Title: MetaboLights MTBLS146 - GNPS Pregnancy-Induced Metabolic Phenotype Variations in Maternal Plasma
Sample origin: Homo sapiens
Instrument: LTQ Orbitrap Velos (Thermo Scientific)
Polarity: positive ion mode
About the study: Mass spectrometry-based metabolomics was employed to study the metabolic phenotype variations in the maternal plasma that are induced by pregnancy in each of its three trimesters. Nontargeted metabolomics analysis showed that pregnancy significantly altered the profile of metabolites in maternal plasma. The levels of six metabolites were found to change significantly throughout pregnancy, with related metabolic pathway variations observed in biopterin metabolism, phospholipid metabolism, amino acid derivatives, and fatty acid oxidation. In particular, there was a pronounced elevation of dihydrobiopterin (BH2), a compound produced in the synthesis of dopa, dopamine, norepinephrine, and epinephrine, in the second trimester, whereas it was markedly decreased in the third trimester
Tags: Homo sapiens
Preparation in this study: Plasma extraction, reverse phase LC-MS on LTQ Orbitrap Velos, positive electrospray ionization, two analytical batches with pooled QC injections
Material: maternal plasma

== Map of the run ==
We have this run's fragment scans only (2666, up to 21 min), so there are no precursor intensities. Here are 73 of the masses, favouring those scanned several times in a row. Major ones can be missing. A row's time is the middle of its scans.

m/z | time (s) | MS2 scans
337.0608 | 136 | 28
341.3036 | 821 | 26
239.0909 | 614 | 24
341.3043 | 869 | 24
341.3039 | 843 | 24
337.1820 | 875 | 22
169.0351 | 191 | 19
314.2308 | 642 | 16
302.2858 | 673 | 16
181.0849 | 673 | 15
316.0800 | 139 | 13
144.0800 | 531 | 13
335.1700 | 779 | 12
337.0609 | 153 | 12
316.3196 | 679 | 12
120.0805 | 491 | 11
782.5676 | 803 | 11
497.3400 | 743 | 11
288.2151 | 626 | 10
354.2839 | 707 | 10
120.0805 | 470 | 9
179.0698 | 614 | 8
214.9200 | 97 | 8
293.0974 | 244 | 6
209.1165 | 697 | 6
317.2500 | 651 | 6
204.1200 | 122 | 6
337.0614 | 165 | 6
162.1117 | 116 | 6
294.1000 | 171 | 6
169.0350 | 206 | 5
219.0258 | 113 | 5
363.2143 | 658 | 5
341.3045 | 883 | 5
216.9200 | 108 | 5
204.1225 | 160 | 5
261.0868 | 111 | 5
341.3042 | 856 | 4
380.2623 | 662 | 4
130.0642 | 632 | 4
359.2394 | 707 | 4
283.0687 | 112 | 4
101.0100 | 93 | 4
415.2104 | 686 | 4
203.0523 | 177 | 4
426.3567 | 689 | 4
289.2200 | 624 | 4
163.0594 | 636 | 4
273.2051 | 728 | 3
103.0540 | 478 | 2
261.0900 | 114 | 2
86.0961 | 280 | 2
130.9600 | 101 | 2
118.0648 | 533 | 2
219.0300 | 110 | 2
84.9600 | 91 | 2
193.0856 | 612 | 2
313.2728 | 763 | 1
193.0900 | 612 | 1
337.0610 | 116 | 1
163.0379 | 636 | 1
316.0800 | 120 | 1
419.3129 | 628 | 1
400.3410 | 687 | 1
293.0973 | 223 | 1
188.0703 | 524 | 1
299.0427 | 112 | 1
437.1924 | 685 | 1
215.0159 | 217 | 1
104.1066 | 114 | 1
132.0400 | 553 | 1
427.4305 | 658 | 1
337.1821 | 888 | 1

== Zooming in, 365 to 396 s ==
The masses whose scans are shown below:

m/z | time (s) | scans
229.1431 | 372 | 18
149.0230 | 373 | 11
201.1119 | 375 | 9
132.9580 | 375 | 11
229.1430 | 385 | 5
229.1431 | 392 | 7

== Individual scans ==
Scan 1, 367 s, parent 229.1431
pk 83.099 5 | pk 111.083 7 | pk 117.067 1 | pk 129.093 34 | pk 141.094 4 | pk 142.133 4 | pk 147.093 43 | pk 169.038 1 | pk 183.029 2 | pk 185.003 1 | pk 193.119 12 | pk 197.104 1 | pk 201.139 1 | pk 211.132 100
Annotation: Mass differences fit H2O to 211.132. Tentative composition C12H21O4+. Estimated probability 0.57.

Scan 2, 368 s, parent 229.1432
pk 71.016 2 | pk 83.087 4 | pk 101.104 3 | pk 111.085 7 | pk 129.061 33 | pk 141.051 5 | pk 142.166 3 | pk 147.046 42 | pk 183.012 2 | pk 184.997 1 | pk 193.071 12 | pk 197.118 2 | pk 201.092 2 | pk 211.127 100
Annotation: Tentative composition C12H21O4+. This scan alone may not settle the call. Some main peaks are unassigned, so the spectrum may be mixed.

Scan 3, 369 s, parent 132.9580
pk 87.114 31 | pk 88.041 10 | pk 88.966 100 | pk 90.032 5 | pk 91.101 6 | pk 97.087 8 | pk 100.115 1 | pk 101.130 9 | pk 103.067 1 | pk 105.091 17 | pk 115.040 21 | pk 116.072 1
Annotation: Reads as inorganic or metal-containing ion. This scan alone may not settle the call. Estimated probability 0.75.

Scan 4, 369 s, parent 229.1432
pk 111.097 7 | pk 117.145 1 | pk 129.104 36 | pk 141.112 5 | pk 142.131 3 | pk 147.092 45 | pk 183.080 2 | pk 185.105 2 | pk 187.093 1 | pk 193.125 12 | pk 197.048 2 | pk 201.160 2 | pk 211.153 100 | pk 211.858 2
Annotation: The ion is C12H21O4+. This scan alone may not settle the call. Some main peaks are unassigned, so the spectrum may be mixed.

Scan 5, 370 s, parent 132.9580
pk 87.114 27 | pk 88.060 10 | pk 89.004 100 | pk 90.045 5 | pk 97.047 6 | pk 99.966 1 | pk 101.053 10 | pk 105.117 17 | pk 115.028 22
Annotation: Reads as inorganic or metal-containing ion. This scan alone may not settle the call. Estimated probability 0.78.

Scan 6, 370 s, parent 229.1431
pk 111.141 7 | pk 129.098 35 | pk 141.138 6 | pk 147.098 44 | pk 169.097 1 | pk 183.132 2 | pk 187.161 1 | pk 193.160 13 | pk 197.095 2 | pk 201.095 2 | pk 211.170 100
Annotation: Tentative composition C12H21O4+. This scan alone may not settle the call. Some main peaks are unassigned, so the spectrum may be mixed.

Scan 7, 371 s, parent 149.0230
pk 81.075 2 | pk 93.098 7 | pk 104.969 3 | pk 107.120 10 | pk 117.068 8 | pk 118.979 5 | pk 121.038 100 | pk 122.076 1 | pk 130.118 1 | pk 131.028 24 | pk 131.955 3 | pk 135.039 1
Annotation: Tentative composition C8H5O3+. This scan alone may not settle the call. Some main peaks are unassigned, so the spectrum may be mixed.

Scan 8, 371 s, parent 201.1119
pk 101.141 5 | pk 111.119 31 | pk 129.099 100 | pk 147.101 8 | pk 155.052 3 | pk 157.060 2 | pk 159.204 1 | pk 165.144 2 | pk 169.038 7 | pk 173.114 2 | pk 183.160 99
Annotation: Tentative composition C10H17O4+. This scan alone may not settle the call. Some main peaks are unassigned, so the spectrum may be mixed.

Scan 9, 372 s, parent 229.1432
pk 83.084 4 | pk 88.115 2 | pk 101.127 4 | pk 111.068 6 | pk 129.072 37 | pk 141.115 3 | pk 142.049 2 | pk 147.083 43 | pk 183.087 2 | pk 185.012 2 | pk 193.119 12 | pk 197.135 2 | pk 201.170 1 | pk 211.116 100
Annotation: The ion is C12H21O4+. This scan alone may not settle the call. Some main peaks are unassigned, so the spectrum may be mixed.

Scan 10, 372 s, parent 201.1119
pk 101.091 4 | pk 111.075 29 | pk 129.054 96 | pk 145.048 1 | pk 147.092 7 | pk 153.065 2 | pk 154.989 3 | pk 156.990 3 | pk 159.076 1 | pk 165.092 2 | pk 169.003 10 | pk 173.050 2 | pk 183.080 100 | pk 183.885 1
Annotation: Tentative composition C10H17O4+. This scan alone may not settle the call. Some main peaks are unassigned, so the spectrum may be mixed.

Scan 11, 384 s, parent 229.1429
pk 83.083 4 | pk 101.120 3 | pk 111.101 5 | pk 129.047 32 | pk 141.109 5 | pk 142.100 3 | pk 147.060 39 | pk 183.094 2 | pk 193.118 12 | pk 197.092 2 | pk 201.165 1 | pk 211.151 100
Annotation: The ion is C12H21O4+. This scan alone may not settle the call. Some main peaks are unassigned, so the spectrum may be mixed.

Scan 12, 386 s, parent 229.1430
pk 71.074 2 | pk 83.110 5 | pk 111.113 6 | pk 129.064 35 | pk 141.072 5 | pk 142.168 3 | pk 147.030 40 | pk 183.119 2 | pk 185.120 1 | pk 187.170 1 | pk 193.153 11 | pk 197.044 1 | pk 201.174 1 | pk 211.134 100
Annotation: Tentative composition C12H21O4+. This scan alone may not settle the call. Estimated probability 0.74.

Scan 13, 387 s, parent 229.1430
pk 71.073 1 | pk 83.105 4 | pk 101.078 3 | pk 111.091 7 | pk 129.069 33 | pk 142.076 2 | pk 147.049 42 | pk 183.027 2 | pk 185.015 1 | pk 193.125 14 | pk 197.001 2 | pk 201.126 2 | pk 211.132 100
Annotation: Mass differences fit H2O to 211.132. Tentative composition C12H21O4+. This scan alone may not settle the call. Estimated probability 0.73.

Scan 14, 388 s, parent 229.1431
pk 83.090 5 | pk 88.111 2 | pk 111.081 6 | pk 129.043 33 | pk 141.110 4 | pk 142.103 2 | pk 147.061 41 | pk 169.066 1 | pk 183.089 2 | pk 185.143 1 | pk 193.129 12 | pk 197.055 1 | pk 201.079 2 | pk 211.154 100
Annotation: The ion is C12H21O4+. This scan alone may not settle the call. Some main peaks are unassigned, so the spectrum may be mixed.

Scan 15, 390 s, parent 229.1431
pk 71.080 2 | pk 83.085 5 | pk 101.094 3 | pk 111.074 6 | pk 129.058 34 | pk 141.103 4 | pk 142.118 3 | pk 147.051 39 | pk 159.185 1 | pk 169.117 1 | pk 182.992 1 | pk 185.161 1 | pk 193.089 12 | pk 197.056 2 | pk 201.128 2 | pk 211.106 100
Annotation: Tentative composition C12H21O4+. This scan alone may not settle the call. Some main peaks are unassigned, so the spectrum may be mixed.

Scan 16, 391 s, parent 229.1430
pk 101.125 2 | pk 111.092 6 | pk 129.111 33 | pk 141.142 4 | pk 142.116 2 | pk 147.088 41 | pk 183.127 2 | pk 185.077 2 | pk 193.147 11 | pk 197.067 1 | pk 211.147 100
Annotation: The ion is C12H21O4+. This scan alone may not settle the call. Some main peaks are unassigned, so the spectrum may be mixed.

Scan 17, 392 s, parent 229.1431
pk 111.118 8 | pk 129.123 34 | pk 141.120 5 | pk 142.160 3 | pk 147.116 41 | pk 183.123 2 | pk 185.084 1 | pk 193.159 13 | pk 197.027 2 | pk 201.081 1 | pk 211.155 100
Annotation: Tentative composition C12H21O4+. This scan alone may not settle the call. Some main peaks are unassigned, so the spectrum may be mixed.

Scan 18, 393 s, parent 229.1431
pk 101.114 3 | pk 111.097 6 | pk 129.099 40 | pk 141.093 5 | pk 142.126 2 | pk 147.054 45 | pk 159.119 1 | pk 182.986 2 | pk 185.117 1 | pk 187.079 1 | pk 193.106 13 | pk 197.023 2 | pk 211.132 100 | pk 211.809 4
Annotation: Mass differences fit H2O to 211.132. Tentative composition C12H21O4+. This scan alone may not settle the call. Estimated probability 0.86.

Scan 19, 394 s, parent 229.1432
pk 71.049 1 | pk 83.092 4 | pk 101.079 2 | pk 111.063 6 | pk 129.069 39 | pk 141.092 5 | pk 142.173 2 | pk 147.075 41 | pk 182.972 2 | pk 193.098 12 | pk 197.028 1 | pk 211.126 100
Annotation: Tentative composition C12H21O4+. This scan alone may not settle the call. Some main peaks are unassigned, so the spectrum may be mixed.

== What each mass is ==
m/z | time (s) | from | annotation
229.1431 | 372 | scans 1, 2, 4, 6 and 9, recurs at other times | tentatively C12H21O4+ (perhaps background, or a peak's tail)
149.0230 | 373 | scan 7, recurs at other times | tentatively C8H5O3+ (the spectrum may be mixed) (perhaps background, or a peak's tail)
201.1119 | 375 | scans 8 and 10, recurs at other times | tentatively C10H17O4+ (the spectrum may be mixed) (perhaps background, or a peak's tail)
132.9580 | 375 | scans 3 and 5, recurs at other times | probably an inorganic or metal-containing ion (perhaps background, or a peak's tail)
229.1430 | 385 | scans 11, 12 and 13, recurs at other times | probably C12H21O4+ (the spectrum may be mixed) (perhaps background, or a peak's tail)
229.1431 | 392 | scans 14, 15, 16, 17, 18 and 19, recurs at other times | probably C12H21O4+ (the spectrum may be mixed) (perhaps background, or a peak's tail)